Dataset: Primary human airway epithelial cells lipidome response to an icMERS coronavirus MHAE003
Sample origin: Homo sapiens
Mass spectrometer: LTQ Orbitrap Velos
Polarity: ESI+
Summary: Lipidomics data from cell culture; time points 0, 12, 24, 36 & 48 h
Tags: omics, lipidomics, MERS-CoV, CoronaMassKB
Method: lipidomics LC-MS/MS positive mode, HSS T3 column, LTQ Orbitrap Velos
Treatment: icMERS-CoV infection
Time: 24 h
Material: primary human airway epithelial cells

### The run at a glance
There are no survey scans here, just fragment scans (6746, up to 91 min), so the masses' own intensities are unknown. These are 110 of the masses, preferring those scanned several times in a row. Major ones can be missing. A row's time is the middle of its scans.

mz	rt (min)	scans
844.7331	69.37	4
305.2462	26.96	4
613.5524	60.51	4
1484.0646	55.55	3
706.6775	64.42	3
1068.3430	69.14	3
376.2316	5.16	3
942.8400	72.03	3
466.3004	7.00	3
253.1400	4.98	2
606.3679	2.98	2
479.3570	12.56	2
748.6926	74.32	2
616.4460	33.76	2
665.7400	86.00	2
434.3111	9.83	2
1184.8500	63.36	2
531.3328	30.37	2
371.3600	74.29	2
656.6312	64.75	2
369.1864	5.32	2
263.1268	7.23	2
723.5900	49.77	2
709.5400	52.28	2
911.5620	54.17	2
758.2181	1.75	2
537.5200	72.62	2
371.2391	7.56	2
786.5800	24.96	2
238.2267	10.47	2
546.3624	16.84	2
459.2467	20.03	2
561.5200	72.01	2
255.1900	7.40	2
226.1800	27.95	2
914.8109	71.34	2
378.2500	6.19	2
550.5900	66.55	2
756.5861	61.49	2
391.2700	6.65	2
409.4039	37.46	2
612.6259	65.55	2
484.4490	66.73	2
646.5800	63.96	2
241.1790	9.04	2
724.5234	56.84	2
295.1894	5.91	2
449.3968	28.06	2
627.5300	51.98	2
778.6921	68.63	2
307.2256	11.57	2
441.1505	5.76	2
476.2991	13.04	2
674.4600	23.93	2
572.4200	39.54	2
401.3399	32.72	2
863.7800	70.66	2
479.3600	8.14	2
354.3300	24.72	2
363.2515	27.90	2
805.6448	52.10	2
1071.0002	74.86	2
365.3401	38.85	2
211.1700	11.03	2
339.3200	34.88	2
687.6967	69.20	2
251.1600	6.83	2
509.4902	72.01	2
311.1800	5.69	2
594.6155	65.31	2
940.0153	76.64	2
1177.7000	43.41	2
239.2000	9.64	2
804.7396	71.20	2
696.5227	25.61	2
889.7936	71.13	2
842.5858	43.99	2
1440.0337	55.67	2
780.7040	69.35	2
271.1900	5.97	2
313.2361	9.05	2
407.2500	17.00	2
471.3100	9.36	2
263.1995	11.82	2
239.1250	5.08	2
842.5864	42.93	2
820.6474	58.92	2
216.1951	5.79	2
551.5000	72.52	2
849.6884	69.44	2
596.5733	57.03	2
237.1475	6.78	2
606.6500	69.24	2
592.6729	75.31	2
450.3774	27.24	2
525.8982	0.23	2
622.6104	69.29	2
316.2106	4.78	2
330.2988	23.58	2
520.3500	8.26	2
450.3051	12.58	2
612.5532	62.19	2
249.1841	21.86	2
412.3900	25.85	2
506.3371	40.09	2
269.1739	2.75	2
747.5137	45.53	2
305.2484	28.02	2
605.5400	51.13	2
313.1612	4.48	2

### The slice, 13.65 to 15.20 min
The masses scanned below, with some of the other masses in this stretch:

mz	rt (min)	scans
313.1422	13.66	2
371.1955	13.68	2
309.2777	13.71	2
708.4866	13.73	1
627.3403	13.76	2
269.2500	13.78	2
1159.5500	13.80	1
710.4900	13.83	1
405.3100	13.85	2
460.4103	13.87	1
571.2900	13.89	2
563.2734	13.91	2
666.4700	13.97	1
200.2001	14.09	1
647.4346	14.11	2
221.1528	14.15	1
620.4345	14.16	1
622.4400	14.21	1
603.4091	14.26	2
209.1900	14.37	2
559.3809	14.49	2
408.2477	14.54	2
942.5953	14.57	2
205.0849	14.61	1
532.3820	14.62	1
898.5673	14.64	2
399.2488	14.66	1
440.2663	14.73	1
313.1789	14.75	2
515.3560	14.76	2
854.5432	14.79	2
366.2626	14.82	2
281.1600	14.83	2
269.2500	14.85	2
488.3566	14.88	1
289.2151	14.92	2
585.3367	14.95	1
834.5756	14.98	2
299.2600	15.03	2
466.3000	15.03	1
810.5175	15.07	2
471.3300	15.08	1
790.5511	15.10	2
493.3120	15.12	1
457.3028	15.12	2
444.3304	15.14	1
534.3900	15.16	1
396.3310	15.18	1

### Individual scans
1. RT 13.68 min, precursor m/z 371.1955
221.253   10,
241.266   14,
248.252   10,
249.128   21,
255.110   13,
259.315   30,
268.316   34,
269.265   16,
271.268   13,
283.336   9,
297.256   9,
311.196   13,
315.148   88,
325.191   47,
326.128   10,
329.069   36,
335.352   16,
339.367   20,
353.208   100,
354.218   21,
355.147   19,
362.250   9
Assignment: Best ion formula, uncertain: C21H27N2O4+. Some main peaks are unassigned, so the spectrum may be mixed.

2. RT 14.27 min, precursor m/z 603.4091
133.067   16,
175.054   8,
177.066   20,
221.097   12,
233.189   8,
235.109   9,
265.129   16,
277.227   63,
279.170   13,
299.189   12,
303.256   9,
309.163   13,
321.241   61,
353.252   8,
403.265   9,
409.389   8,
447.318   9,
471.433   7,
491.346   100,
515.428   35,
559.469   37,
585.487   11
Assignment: Composition C32H59O10+; not identified further. This scan alone may not settle the call. Some main peaks are unassigned, so the spectrum may be mixed.

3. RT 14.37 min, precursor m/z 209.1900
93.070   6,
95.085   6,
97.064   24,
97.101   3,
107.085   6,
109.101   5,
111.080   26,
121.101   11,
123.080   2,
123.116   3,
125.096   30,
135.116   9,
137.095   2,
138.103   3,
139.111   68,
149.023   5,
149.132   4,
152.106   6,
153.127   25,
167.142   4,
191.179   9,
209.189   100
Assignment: Composition C14H25O+; not identified further. (p = 1.00).
Annotated peaks:
  93.070 = C7H9+
  95.085 = C7H11+
  97.064 = C6H9O+
  107.085 = C8H11+
  109.101 = C8H13+
  111.080 = C7H11O+ (C7H14 lost)
  121.101 = C9H13+ (C5H12O lost)
  123.116 = C9H15+ (C5H10O lost)
  125.096 = C8H13O+ (C6H12 lost)
  135.116 = C10H15+ (C4H10O lost)
  139.111 = C9H15O+ (C5H10 lost)
  149.132 = C11H17+ (C3H8O lost)
  153.127 = C10H17O+ (C4H8 lost)
  167.142 = C11H19O+ (C3H6 lost)
  191.179 = C14H23+ (H2O lost)
  209.189 = C14H25O+ precursor

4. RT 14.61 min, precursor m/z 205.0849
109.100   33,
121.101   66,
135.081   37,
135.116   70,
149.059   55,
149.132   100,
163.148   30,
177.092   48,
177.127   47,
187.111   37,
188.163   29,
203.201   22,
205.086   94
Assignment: Composition C12H13O3+; not identified further. This scan alone may not settle the call.

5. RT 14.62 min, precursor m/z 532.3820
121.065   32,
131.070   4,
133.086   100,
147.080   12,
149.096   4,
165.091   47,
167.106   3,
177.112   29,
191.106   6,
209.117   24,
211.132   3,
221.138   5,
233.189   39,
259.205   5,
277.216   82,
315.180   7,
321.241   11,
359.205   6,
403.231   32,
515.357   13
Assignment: Likely CC(C)(C)CC(C)(C)c1ccc(OCCOCCOCCOCCOCCOCCOCCO)cc1 (C28H50O8, [M+NH4]+). (p = 0.74).
Annotated peaks:
  121.065 = C8H9O+
  147.080 = C10H11O+
  165.091 = C10H13O2+
  191.106 = C12H15O2+
  209.117 = C12H17O3+
  233.189 = C16H25O+ (piece *CCOc1ccc(C(C)(C)CC(C)(C)C)cc1)
  259.205 = C18H27O+
  277.216 = C18H29O2+ (piece *CCOCCOc1ccc(C(C)(C)CC(C)(C)C)cc1)
  315.180 = C16H27O6+
  359.205 = C18H31O7+
  403.231 = C20H35O8+ (piece *c1ccc(OCCOCCOCCOCCOCCOCCOCCO)cc1)
  515.357 = C28H51O8+ (NH3 lost)
Possible structures for C28H50O8 [M+NH4]+ (probability):
  CC(C)(C)CC(C)(C)c1ccc(OCCOCCOCCOCCOCCOCCOCCO)cc1 (74%)
  something else (26%)

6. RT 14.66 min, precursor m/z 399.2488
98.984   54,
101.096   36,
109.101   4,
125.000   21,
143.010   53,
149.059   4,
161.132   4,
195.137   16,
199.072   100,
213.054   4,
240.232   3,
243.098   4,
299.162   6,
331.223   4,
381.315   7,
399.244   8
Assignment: Likely Tri(butoxyethyl)phosphate, CCCCOCCOP(=O)(OCCOCCCC)OCCOCCCC (C18H39O7P, [M+H]+). (p = 0.86). Class: Organic phosphoric acids and derivatives.
Annotated peaks:
  98.984 = H4O4P+
  101.096 = C6H13O+ (piece *CCOCCCC)
  109.101 = C8H13+
  125.000 = C2H6O4P+
  143.010 = C2H8O5P+
  149.059 = C9H9O2+
  195.137 = C12H19O2+
  199.072 = C6H16O5P+
  299.162 = C12H28O6P+ (piece *OP(=O)(OCCOCCCC)OCCOCCCC)
Possible structures for C18H39O7P [M+H]+ (probability):
  Tri(butoxyethyl)phosphate, CCCCOCCOP(=O)(OCCOCCCC)OCCOCCCC (86%)
  something else (14%)

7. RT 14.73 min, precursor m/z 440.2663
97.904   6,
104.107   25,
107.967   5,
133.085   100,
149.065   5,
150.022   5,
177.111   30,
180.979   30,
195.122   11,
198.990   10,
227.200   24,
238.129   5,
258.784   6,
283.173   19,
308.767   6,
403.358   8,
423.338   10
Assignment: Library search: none. Formula candidates: C20H42NO7S+ 0.67. If C20H42NO7S+: fragment formulas: 283.173 C12H27O7+, 227.200 C14H27O2+, 198.990 C4H7O7S+, 195.122 C8H19O5+, 180.979 C4H5O6S+, 177.111 C8H17O4+, 150.022 C4H8NO3S+, 133.085 C6H13O3+.

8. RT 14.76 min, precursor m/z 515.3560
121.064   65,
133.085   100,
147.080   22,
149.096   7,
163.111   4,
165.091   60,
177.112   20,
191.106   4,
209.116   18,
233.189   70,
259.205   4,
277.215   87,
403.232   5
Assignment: [M+H]+ of C28H50O8; best candidate, uncertain: CC(C)(C)CC(C)(C)c1ccc(OCCOCCOCCOCCOCCOCCOCCO)cc1. (p = 0.67). Class: Benzene and substituted derivatives.
Annotated peaks:
  121.064 = C8H9O+
  147.080 = C10H11O+
  149.096 = C10H13O+
  163.111 = C11H15O+
  165.091 = C10H13O2+
  209.116 = C12H17O3+
  233.189 = C16H25O+
  277.215 = C18H29O2+
  403.232 = C20H35O8+
Possible structures for C28H50O8 [M+H]+ (probability):
  CC(C)(C)CC(C)(C)c1ccc(OCCOCCOCCOCCOCCOCCOCCO)cc1 (67%)
  CCCCCCCCc1ccc(OCCOCCOCCOCCOCCOCCOCCO)cc1 (3%)
  something else (30%)

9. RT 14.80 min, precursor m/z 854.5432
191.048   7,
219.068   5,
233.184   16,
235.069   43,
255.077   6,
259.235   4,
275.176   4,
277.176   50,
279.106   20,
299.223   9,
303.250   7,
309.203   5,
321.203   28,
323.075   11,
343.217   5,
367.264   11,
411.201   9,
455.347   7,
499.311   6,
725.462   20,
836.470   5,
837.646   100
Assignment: Composition C42H80NO16+; not identified further. This scan alone may not settle the call. Some main peaks are unassigned, so the spectrum may be mixed.

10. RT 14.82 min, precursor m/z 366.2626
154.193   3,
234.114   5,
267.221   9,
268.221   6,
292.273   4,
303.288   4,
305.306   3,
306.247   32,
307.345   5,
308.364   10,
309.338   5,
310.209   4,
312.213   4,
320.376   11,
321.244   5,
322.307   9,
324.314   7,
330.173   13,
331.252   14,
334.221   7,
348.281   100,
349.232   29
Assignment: Best ion formula, uncertain: C21H36NO4+. Some main peaks are unassigned, so the spectrum may be mixed.

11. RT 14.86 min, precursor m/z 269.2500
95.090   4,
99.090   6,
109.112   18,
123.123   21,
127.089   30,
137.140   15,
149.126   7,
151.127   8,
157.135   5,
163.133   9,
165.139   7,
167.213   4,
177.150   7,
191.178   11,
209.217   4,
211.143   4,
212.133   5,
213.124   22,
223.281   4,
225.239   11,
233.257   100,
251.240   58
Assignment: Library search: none. No formula scored well. Neutral losses: H2O to 251.240.

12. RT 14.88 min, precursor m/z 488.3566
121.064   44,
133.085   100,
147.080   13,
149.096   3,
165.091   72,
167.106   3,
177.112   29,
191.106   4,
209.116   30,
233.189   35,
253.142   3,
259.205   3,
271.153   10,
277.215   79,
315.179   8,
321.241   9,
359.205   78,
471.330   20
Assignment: Likely CC(C)(C)CC(C)(C)c1ccc(OCCOCCOCCOCCOCCOCCO)cc1 (C26H46O7, [M+NH4]+). (p = 0.73). Class: Benzene and substituted derivatives.
Annotated peaks:
  121.064 = C8H9O+
  147.080 = C10H11O+
  165.091 = C10H13O2+
  191.106 = C12H15O2+
  209.116 = C12H17O3+
  233.189 = C16H25O+ (piece *CCOc1ccc(C(C)(C)CC(C)(C)C)cc1)
  271.153 = C14H23O5+
  315.179 = C16H27O6+
  359.205 = C18H31O7+ (piece *c1ccc(OCCOCCOCCOCCOCCOCCO)cc1)
  471.330 = C26H47O7+ (NH3 lost)
Possible structures for C26H46O7 [M+NH4]+ (probability):
  CC(C)(C)CC(C)(C)c1ccc(OCCOCCOCCOCCOCCOCCO)cc1 (73%)
  something else (27%)

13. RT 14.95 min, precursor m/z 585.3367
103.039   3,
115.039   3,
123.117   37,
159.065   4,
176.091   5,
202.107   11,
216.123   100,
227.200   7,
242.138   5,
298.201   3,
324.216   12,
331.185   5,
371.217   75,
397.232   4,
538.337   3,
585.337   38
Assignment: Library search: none. Formula candidates: C29H49N2O10+ 0.16. Small ions: 123.117 C9H15+.

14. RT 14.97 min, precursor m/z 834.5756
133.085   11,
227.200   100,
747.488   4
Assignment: [M+NH4]+ of C40H80O16; a weak lead is CCCCCCCCCCCC(=O)OCCOCCOCCOCCOCCOCCOCCOCCOCCOCCOCCOCCOCCOCCO or something close to it. (p = 0.51).
Annotated peaks:
  133.085 = C6H13O3+
  227.200 = C14H27O2+

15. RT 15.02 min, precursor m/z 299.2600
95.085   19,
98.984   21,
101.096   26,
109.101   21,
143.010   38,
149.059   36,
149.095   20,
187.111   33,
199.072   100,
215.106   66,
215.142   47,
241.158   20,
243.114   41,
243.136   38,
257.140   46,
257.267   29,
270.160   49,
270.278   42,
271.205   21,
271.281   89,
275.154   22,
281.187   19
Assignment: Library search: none. No formula scored well. Small ions: 95.085 C7H11+.

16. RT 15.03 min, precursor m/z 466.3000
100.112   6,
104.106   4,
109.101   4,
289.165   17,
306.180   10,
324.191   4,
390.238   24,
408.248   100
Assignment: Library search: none. No formula scored well. Small ions: 100.112 C6H14N+.

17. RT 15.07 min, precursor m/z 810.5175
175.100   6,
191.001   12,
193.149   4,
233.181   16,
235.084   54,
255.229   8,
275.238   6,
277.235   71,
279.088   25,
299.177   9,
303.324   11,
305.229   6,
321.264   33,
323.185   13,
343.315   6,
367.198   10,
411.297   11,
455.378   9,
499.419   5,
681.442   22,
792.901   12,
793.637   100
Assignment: Composition C40H76NO15+; not identified further. This scan alone may not settle the call.

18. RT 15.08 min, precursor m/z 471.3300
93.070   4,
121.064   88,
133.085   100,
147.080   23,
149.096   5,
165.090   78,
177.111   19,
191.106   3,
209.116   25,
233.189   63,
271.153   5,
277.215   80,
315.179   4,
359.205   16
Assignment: [M+H]+ of C26H46O7; best candidate, uncertain: CC(C)(C)CC(C)(C)c1ccc(OCCOCCOCCOCCOCCOCCO)cc1. (p = 0.67). Class: Benzene and substituted derivatives.
Annotated peaks:
  93.070 = C7H9+
  121.064 = C8H9O+
  147.080 = C10H11O+
  149.096 = C10H13O+
  165.090 = C10H13O2+
  209.116 = C12H17O3+
  233.189 = C16H25O+
  271.153 = C14H23O5+
  277.215 = C18H29O2+
  315.179 = C16H27O6+
  359.205 = C18H31O7+
Possible structures for C26H46O7 [M+H]+ (probability):
  CC(C)(C)CC(C)(C)c1ccc(OCCOCCOCCOCCOCCOCCO)cc1 (67%)
  something else (33%)

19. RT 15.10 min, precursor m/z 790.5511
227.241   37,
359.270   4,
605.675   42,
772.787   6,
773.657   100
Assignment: Best ion formula, uncertain: C38H80NO15+. This scan alone may not settle the call. Some main peaks are unassigned, so the spectrum may be mixed.

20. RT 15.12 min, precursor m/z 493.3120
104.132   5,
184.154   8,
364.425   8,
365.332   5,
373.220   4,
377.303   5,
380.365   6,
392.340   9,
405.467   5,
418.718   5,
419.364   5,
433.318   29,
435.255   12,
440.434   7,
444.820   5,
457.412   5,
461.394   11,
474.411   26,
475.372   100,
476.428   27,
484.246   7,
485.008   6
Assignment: Appears at about the same time as scan 18, and together they fit one molecule, C26H46O7, as [M+H]+ there and [M+Na]+ here. That would make the ion C26H46NaO7+.

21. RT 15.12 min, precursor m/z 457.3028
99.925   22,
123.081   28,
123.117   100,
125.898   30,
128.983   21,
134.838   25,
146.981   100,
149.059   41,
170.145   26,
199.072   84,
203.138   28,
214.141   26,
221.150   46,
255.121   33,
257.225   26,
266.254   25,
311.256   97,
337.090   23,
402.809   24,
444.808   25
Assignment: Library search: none. No formula scored well. Small ions: 123.117 C9H15+, 123.081 C8H11O+.

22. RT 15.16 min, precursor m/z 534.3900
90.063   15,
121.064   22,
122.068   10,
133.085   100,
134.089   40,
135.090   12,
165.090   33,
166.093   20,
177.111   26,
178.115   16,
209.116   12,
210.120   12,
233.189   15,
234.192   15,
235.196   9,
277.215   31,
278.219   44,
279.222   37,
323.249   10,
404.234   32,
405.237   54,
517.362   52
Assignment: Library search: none. Formula candidates: C30H52N3O5+ 0.10.

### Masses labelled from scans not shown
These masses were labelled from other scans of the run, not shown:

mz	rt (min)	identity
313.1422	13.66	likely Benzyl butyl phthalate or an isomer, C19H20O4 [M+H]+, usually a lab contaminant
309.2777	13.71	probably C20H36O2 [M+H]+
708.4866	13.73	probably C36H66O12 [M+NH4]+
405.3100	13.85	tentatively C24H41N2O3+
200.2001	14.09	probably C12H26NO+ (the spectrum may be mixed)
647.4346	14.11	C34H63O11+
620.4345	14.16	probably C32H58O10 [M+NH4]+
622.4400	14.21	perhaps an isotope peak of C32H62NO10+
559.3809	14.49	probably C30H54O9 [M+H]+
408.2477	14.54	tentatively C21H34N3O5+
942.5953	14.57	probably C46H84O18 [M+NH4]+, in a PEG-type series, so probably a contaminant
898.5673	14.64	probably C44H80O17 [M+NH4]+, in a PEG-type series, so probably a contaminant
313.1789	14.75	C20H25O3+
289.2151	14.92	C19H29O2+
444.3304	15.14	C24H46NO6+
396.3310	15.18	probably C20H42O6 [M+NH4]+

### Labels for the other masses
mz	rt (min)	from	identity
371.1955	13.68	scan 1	tentatively C21H27N2O4+ (the spectrum may be mixed)
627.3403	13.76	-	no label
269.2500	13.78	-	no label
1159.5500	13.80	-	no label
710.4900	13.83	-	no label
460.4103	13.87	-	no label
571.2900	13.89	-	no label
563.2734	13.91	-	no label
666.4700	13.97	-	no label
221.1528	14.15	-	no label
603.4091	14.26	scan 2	probably C32H59O10+ (the spectrum may be mixed)
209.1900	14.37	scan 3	C14H25O+
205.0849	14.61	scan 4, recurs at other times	probably C12H13O3+ (perhaps background, or a peak's tail)
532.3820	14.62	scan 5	likely CC(C)(C)CC(C)(C)c1ccc(OCCOCCOCCOCCOCCOCCOCCO)cc1, C28H50O8 [M+NH4]+, usually a lab contaminant
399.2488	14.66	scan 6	likely Tri(butoxyethyl)phosphate, C18H39O7P [M+H]+, usually a lab contaminant
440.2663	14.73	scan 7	no label
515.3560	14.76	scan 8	tentatively CC(C)(C)CC(C)(C)c1ccc(OCCOCCOCCOCCOCCOCCOCCO)cc1, C28H50O8 [M+H]+, usually a lab contaminant
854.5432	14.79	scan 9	probably C42H80NO16+ (the spectrum may be mixed), in a PEG-type series, so probably a contaminant
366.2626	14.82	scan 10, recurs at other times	tentatively C21H36NO4+ (the spectrum may be mixed) (perhaps background, or a peak's tail)
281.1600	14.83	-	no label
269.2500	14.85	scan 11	no label
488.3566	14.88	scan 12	likely CC(C)(C)CC(C)(C)c1ccc(OCCOCCOCCOCCOCCOCCO)cc1, C26H46O7 [M+NH4]+, usually a lab contaminant
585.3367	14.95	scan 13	no label
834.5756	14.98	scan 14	tentatively CCCCCCCCCCCC(=O)OCCOCCOCCOCCOCCOCCOCCOCCOCCOCCOCCOCCOCCOCCO or an isomer, C40H80O16 [M+NH4]+, usually a lab contaminant
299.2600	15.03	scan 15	no label
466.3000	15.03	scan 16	no label
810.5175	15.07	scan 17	probably C40H76NO15+, in a PEG-type series, so probably a contaminant
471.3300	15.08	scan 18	tentatively CC(C)(C)CC(C)(C)c1ccc(OCCOCCOCCOCCOCCOCCO)cc1, C26H46O7 [M+H]+, usually a lab contaminant
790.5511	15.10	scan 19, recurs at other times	tentatively C38H80NO15+ (the spectrum may be mixed) (perhaps background, or a peak's tail)
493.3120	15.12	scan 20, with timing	probably [M+Na]+ of the molecule that gives 471.3300 (C26H46O7), usually a lab contaminant
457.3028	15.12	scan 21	no label
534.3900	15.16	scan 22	no label

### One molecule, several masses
- At 15.08 min, 2 masses probably come from one molecule, tentatively CC(C)(C)CC(C)(C)c1ccc(OCCOCCOCCOCCOCCOCCO)cc1 (C26H46O7), usually a lab contaminant: 471.3300 [M+H]+ and 493.3120 [M+Na]+.